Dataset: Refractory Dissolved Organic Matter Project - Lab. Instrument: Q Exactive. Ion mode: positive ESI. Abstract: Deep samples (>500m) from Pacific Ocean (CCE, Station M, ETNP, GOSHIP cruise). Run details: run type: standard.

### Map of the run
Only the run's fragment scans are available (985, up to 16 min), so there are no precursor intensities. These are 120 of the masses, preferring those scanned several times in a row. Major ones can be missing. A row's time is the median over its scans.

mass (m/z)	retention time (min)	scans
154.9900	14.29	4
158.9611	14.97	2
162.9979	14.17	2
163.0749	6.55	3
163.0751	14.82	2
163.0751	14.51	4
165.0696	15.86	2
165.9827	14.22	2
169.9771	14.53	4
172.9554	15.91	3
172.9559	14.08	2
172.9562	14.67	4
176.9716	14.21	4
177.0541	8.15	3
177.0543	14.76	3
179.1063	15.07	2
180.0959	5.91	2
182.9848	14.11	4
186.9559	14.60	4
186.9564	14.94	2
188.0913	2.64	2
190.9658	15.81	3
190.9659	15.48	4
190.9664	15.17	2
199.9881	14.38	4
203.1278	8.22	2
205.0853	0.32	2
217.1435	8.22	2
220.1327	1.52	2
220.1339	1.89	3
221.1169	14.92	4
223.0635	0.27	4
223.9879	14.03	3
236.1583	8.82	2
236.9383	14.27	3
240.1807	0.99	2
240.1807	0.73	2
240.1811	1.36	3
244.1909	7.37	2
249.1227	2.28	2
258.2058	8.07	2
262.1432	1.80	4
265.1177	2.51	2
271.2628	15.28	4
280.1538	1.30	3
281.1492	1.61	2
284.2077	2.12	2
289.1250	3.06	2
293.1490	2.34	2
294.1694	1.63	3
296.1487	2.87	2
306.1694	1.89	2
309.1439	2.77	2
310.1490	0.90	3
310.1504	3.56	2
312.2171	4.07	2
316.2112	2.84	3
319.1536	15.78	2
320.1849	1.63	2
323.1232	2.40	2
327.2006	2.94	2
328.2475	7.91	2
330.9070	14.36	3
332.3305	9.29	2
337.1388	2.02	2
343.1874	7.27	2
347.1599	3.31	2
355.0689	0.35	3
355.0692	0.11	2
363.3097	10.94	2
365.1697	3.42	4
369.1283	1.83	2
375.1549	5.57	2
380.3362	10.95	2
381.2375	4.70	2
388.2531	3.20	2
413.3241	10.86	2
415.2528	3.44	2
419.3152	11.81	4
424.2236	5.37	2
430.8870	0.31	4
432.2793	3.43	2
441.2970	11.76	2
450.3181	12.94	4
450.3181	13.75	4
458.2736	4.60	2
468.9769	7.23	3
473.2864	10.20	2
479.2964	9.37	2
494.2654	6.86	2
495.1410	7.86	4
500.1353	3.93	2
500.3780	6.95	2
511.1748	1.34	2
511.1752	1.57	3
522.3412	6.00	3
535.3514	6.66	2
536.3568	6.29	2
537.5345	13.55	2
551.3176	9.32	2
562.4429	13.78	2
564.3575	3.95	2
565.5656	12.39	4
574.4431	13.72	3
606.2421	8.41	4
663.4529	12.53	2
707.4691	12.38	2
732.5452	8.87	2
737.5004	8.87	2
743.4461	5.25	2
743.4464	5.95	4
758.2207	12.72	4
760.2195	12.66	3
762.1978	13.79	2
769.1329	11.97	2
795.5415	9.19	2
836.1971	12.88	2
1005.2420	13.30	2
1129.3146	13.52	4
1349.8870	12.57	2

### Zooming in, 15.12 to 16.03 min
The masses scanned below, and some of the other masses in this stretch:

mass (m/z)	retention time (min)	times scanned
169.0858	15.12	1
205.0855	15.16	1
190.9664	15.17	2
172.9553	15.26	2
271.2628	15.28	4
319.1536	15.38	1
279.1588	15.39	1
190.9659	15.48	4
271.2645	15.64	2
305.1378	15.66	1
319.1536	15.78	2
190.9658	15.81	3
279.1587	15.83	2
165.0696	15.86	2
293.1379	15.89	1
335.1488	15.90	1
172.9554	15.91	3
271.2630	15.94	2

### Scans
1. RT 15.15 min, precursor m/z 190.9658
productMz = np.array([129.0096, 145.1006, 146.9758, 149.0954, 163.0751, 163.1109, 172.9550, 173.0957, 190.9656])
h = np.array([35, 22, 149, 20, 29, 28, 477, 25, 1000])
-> Likely formula C7H4Cl2O2 ([M+H]+, ion C7H5Cl2O2+). Likely class: Benzene and substituted derivatives.
Chance of each structure for C7H4Cl2O2 [M+H]+:
  2,4-Dichlorobenzoic acid, O=C(O)c1ccc(Cl)cc1Cl: 21%
  2,6-dichlorobenzoic acid, O=C(O)c1c(Cl)cccc1Cl: 10%
  2,5-dichlorobenzoic acid, O=C(O)c1cc(Cl)ccc1Cl: 9%
  3,4-dichlorobenzoic acid, O=C(O)c1ccc(Cl)c(Cl)c1: 5%
  2,3-dichlorobenzoic acid, O=C(O)c1cccc(Cl)c1Cl: 5%
  other: 50%
Peak assignments:
  146.9758 C6H5Cl2+
  172.9550 C7H3Cl2O+
  190.9656 C7H5Cl2O2+ precursor

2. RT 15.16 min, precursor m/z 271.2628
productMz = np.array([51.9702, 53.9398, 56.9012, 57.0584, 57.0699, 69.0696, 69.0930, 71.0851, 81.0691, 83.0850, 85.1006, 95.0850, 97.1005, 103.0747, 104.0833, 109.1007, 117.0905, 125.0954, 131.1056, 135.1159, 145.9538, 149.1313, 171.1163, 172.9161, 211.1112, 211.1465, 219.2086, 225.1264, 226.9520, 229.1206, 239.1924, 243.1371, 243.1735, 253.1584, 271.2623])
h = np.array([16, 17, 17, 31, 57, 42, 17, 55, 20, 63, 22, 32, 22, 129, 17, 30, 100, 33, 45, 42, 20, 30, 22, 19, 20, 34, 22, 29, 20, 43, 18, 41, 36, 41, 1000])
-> The ion is C17H35O2+.
Peak assignments:
  57.0699 C4H9+
  69.0696 C5H9+
  71.0851 C5H11+
  81.0691 C6H9+
  83.0850 C6H11+
  85.1006 C6H13+
  95.0850 C7H11+
  97.1005 C7H13+
  103.0747 C5H11O2+
  109.1007 C8H13+
  117.0905 C6H13O2+
  125.0954 C8H13O+
  131.1056 C7H15O2+
  135.1159 C10H15+
  149.1313 C11H17+
  271.2623 C17H35O2+ precursor

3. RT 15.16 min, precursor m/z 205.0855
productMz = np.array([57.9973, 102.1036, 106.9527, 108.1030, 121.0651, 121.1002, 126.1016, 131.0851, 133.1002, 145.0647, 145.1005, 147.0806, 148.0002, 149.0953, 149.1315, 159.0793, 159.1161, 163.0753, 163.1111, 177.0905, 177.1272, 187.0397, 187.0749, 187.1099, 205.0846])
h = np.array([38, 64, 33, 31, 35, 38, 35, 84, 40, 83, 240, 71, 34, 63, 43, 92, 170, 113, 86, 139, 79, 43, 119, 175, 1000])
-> The ion is C12H13O3+.
Peak assignments:
  121.0651 C8H9O+
  121.1002 C9H13+
  131.0851 C10H11+
  133.1002 C10H13+
  145.0647 C10H9O+
  147.0806 C10H11O+
  149.0953 C10H13O+
  159.0793 C11H11O+
  163.0753 C10H11O2+
  177.0905 C11H13O2+
  187.0749 C12H11O2+
  205.0846 C12H13O3+ precursor

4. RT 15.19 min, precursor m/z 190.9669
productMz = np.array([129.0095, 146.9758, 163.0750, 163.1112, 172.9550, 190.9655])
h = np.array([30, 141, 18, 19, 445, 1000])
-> Mass differences fit H2O to 172.9550, CO2 to 146.9758. Formula: undetermined. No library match.

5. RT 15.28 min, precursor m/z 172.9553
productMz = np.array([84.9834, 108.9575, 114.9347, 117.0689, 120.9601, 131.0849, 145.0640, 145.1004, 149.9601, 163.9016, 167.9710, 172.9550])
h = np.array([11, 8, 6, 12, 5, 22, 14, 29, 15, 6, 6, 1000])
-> Tentative composition C7H3Cl2O+. Another ion of the same compound would help confirm this.

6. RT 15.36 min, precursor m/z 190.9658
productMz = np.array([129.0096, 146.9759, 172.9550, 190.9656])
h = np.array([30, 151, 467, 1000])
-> Likely formula C7H4Cl2O2 ([M+H]+, ion C7H5Cl2O2+). Likely class: Benzene and substituted derivatives.
Chance of each structure for C7H4Cl2O2 [M+H]+:
  2,4-Dichlorobenzoic acid, O=C(O)c1ccc(Cl)cc1Cl: 21%
  2,6-dichlorobenzoic acid, O=C(O)c1c(Cl)cccc1Cl: 10%
  2,5-dichlorobenzoic acid, O=C(O)c1cc(Cl)ccc1Cl: 9%
  3,4-dichlorobenzoic acid, O=C(O)c1ccc(Cl)c(Cl)c1: 5%
  2,3-dichlorobenzoic acid, O=C(O)c1cccc(Cl)c1Cl: 5%
  other: 50%
Peak assignments:
  146.9759 C6H5Cl2+
  172.9550 C7H3Cl2O+
  190.9656 C7H5Cl2O2+ precursor

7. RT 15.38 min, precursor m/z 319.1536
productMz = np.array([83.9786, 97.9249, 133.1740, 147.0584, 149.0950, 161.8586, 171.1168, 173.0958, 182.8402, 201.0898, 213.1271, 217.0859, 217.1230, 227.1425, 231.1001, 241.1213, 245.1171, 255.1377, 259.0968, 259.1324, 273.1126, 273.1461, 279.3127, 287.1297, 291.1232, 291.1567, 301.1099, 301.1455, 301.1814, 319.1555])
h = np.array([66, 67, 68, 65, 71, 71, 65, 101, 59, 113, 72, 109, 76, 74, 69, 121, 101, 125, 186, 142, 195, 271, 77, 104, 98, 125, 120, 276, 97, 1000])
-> Mass differences fit C2H4O2 to 259.1324, CH2O2 + H2O to 255.1377, C6H10O4 to 173.0958. By mass alone: 149.0950 C10H13O+. Formula: undetermined. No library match.

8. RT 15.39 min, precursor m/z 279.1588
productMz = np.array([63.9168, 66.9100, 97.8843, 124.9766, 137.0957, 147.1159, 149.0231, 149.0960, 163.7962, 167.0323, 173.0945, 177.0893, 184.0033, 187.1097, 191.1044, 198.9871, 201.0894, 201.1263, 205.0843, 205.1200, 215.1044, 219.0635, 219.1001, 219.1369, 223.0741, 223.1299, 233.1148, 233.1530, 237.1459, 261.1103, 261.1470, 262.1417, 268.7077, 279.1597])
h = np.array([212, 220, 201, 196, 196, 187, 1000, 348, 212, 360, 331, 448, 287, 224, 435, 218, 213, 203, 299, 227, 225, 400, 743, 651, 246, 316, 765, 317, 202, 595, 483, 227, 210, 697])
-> The ion is C16H23O4+.
Peak assignments:
  137.0957 C9H13O+
  147.1159 C11H15+
  149.0231 C8H5O3+
  149.0960 C10H13O+
  167.0323 C8H7O4+
  173.0945 C12H13O+
  177.0893 C11H13O2+
  201.0894 C13H13O2+
  201.1263 C14H17O+
  205.0843 C12H13O3+
  219.1001 C13H15O3+
  219.1369 C14H19O2+
  233.1530 C15H21O2+
  261.1470 C16H21O3+
  279.1597 C16H23O4+ precursor

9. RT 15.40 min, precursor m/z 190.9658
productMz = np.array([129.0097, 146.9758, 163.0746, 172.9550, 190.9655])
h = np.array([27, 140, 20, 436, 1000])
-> Likely formula C7H4Cl2O2 ([M+H]+, ion C7H5Cl2O2+). Likely class: Benzene and substituted derivatives.
Chance of each structure for C7H4Cl2O2 [M+H]+:
  2,4-Dichlorobenzoic acid, O=C(O)c1ccc(Cl)cc1Cl: 21%
  2,6-dichlorobenzoic acid, O=C(O)c1c(Cl)cccc1Cl: 10%
  2,5-dichlorobenzoic acid, O=C(O)c1cc(Cl)ccc1Cl: 9%
  3,4-dichlorobenzoic acid, O=C(O)c1ccc(Cl)c(Cl)c1: 5%
  2,3-dichlorobenzoic acid, O=C(O)c1cccc(Cl)c1Cl: 5%
  other: 50%
Peak assignments:
  146.9758 C6H5Cl2+
  172.9550 C7H3Cl2O+
  190.9655 C7H5Cl2O2+ precursor

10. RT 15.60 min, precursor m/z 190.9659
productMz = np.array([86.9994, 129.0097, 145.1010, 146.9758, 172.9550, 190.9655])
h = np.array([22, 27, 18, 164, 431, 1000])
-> Likely formula C7H4Cl2O2 ([M+H]+, ion C7H5Cl2O2+). Likely class: Benzene and substituted derivatives.
Chance of each structure for C7H4Cl2O2 [M+H]+:
  2,4-Dichlorobenzoic acid, O=C(O)c1ccc(Cl)cc1Cl: 21%
  2,6-dichlorobenzoic acid, O=C(O)c1c(Cl)cccc1Cl: 10%
  2,5-dichlorobenzoic acid, O=C(O)c1cc(Cl)ccc1Cl: 9%
  3,4-dichlorobenzoic acid, O=C(O)c1ccc(Cl)c(Cl)c1: 5%
  2,3-dichlorobenzoic acid, O=C(O)c1cccc(Cl)c1Cl: 5%
  other: 50%
Peak assignments:
  86.9994 C4H4Cl+
  146.9758 C6H5Cl2+
  172.9550 C7H3Cl2O+
  190.9655 C7H5Cl2O2+ precursor

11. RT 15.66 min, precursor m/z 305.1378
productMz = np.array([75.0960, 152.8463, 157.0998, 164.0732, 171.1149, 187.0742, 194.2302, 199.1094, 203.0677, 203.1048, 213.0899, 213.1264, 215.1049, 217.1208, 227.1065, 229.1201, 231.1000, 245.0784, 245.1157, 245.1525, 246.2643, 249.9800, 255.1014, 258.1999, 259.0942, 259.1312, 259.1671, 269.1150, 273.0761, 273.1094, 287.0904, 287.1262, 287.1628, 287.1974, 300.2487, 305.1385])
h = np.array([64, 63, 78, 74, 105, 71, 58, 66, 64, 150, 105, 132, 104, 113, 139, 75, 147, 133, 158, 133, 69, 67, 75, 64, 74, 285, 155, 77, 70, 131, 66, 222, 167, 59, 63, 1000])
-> [M+H]+ of C17H20O5; best candidate, uncertain: Oidiolactone B, COC1OC(=O)C=C2C1=CC1OC(=O)C3(C)CCCC2(C)C13.

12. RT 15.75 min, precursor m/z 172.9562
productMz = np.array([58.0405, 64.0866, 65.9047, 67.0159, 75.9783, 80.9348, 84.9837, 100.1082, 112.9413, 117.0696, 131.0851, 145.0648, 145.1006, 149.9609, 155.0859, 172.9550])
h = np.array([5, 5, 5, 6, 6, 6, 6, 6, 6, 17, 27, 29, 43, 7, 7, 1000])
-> Formula: undetermined. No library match.

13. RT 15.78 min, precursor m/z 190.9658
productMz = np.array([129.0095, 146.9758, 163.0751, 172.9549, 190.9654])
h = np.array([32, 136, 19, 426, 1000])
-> Likely formula C7H4Cl2O2 ([M+H]+, ion C7H5Cl2O2+). Likely class: Benzene and substituted derivatives.
Chance of each structure for C7H4Cl2O2 [M+H]+:
  2,4-Dichlorobenzoic acid, O=C(O)c1ccc(Cl)cc1Cl: 21%
  2,6-dichlorobenzoic acid, O=C(O)c1c(Cl)cccc1Cl: 10%
  2,5-dichlorobenzoic acid, O=C(O)c1cc(Cl)ccc1Cl: 9%
  3,4-dichlorobenzoic acid, O=C(O)c1ccc(Cl)c(Cl)c1: 5%
  2,3-dichlorobenzoic acid, O=C(O)c1cccc(Cl)c1Cl: 5%
  other: 50%
Peak assignments:
  146.9758 C6H5Cl2+
  172.9549 C7H3Cl2O+
  190.9654 C7H5Cl2O2+ precursor

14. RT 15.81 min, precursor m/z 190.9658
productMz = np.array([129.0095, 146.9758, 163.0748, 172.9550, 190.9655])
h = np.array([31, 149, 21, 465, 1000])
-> Likely formula C7H4Cl2O2 ([M+H]+, ion C7H5Cl2O2+). Likely class: Benzene and substituted derivatives.
Chance of each structure for C7H4Cl2O2 [M+H]+:
  2,4-Dichlorobenzoic acid, O=C(O)c1ccc(Cl)cc1Cl: 21%
  2,6-dichlorobenzoic acid, O=C(O)c1c(Cl)cccc1Cl: 10%
  2,5-dichlorobenzoic acid, O=C(O)c1cc(Cl)ccc1Cl: 9%
  3,4-dichlorobenzoic acid, O=C(O)c1ccc(Cl)c(Cl)c1: 5%
  2,3-dichlorobenzoic acid, O=C(O)c1cccc(Cl)c1Cl: 5%
  other: 50%
Peak assignments:
  146.9758 C6H5Cl2+
  172.9550 C7H3Cl2O+
  190.9655 C7H5Cl2O2+ precursor

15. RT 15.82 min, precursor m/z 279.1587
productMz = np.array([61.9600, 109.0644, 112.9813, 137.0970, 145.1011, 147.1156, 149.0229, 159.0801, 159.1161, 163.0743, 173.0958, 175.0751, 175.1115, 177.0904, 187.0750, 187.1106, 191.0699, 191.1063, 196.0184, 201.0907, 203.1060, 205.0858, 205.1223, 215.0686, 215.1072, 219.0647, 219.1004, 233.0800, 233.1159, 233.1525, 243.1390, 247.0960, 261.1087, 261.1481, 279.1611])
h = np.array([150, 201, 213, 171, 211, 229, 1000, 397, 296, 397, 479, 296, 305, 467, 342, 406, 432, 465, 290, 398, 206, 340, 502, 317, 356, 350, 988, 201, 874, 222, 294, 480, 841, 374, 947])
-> Likely formula C16H22O4 ([M+H]+, ion C16H23O4+). Likely class: Benzene and substituted derivatives.
Peak assignments:
  109.0644 C7H9O+
  145.1011 C11H13+
  147.1156 C11H15+
  149.0229 C8H5O3+
  159.0801 C11H11O+
  159.1161 C12H15+
  163.0743 C10H11O2+
  173.0958 C12H13O+
  175.0751 C11H11O2+
  175.1115 C12H15O+
  177.0904 C11H13O2+
  187.1106 C13H15O+
  191.0699 C11H11O3+
  191.1063 C12H15O2+
  201.0907 C13H13O2+
  203.1060 C13H15O2+
  205.0858 C12H13O3+
  205.1223 C13H17O2+
  219.1004 C13H15O3+
  233.1159 C14H17O3+
  233.1525 C15H21O2+
  261.1481 C16H21O3+
  279.1611 C16H23O4+ precursor

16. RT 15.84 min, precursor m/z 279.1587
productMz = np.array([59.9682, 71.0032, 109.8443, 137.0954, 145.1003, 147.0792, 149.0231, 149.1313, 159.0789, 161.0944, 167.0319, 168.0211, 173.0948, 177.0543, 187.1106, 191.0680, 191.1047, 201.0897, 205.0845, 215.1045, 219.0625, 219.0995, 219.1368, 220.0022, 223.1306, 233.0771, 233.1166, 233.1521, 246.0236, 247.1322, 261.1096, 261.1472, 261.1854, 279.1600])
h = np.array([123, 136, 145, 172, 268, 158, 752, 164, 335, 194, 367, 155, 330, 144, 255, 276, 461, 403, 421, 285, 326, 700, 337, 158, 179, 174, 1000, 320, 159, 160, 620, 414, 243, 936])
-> The ion is C16H23O4+.
Peak assignments:
  137.0954 C9H13O+
  145.1003 C11H13+
  147.0792 C10H11O+
  149.0231 C8H5O3+
  149.1313 C11H17+
  159.0789 C11H11O+
  173.0948 C12H13O+
  177.0543 C10H9O3+
  187.1106 C13H15O+
  201.0897 C13H13O2+
  205.0845 C12H13O3+
  219.1368 C14H19O2+
  233.1166 C14H17O3+
  233.1521 C15H21O2+
  247.1322 C15H19O3+
  261.1472 C16H21O3+
  279.1600 C16H23O4+ precursor

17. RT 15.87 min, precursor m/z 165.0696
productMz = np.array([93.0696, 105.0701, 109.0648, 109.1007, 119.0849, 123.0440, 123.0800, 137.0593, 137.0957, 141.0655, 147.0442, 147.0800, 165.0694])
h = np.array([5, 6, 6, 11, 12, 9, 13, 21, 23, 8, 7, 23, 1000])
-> Formula: undetermined. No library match.

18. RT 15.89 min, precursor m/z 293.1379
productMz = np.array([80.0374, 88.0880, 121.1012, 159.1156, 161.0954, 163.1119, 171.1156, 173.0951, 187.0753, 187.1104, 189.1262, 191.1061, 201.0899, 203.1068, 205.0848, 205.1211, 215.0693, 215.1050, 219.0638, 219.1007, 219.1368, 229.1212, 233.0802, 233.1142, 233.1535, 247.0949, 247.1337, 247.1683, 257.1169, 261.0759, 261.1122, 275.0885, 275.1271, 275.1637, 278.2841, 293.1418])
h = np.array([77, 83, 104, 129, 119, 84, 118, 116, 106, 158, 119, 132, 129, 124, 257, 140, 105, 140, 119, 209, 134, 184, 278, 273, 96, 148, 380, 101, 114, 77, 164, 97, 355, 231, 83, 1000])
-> Mass differences fit H2O to 275.1271, CH4O to 261.1122, C2H6O to 247.0949, CH2O2 + H2O to 229.1212. Formula: undetermined. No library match.

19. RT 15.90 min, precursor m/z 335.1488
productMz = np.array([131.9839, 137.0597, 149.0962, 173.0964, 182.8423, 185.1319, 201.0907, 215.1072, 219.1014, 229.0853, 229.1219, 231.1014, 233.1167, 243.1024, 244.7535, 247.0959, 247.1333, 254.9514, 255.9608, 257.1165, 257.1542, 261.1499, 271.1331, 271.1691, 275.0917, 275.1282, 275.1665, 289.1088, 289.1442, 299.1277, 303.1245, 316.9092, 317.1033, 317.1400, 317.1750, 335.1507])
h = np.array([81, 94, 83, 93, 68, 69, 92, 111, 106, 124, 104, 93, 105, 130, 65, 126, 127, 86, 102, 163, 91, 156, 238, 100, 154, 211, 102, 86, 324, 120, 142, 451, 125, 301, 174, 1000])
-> Mass differences fit 2 H2O to 299.1277, C2H4O2 to 275.1282, CH2O2 + H2O to 271.1331, C6H10O5 to 173.0964. Formula: undetermined. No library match.

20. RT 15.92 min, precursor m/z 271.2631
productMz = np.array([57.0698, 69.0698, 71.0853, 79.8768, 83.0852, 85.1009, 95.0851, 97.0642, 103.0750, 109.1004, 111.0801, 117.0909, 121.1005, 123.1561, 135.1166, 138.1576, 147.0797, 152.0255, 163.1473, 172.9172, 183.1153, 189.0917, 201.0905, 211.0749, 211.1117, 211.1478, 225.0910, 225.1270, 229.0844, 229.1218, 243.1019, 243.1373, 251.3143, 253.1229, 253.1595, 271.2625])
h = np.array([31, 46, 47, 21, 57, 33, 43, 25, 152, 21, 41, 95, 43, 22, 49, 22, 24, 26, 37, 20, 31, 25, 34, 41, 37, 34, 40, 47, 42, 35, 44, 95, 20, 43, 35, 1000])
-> The ion is C17H35O2+. This scan alone may not settle the call.

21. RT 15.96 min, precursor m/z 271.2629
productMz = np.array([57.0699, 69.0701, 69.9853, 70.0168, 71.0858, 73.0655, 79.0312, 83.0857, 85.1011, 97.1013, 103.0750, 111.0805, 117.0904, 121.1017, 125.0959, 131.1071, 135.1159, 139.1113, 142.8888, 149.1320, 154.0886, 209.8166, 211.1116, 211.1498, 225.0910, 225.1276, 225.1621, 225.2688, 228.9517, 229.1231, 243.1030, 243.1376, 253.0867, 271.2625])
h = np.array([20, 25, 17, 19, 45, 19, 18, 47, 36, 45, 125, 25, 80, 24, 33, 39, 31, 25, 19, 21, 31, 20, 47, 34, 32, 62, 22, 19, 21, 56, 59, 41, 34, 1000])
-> The ion is C17H35O2+.
Chance of each structure for C17H34O2 [M+H]+:
  Methyl hexadecanoate, CCCCCCCCCCCCCCCC(=O)OC: 10%
  Ethyl pentadecanoate, CCCCCCCCCCCCCCC(=O)OCC: 3%
  other: 87%
Peak assignments:
  57.0699 C4H9+
  69.0701 C5H9+
  71.0858 C5H11+
  83.0857 C6H11+
  85.1011 C6H13+
  97.1013 C7H13+
  103.0750 C5H11O2+
  111.0805 C7H11O+
  117.0904 C6H13O2+
  125.0959 C8H13O+
  131.1071 C7H15O2+
  135.1159 C10H15+
  139.1113 C9H15O+
  149.1320 C11H17+
  271.2625 C17H35O2+ precursor

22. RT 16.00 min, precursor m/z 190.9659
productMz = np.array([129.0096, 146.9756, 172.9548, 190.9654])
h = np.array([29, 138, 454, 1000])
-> Likely formula C7H4Cl2O2 ([M+H]+, ion C7H5Cl2O2+). Likely class: Benzene and substituted derivatives.
Chance of each structure for C7H4Cl2O2 [M+H]+:
  2,4-Dichlorobenzoic acid, O=C(O)c1ccc(Cl)cc1Cl: 21%
  2,6-dichlorobenzoic acid, O=C(O)c1c(Cl)cccc1Cl: 10%
  2,5-dichlorobenzoic acid, O=C(O)c1cc(Cl)ccc1Cl: 9%
  3,4-dichlorobenzoic acid, O=C(O)c1ccc(Cl)c(Cl)c1: 5%
  2,3-dichlorobenzoic acid, O=C(O)c1cccc(Cl)c1Cl: 5%
  other: 50%
Peak assignments:
  146.9756 C6H5Cl2+
  172.9548 C7H3Cl2O+
  190.9654 C7H5Cl2O2+ precursor

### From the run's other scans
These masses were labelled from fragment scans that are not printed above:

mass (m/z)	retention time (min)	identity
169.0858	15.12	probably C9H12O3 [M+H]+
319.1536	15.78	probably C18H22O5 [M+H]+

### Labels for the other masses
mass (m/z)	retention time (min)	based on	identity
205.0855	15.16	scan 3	C12H13O3+
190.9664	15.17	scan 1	probably C7H4Cl2O2 [M+H]+
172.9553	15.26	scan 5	tentatively C7H3Cl2O+
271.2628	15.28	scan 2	C17H35O2+
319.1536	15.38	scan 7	unknown
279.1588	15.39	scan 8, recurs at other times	C16H23O4+ (perhaps background, or a peak's tail)
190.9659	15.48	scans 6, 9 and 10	probably C7H4Cl2O2 [M+H]+
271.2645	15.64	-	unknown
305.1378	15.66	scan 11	tentatively Oidiolactone B, C17H20O5 [M+H]+
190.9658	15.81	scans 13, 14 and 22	probably C7H4Cl2O2 [M+H]+
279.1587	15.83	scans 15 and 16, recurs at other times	probably C16H22O4 [M+H]+ (perhaps background, or a peak's tail)
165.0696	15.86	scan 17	unknown
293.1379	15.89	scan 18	unknown
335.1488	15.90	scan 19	unknown
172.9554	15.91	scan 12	unknown
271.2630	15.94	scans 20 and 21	probably C17H35O2+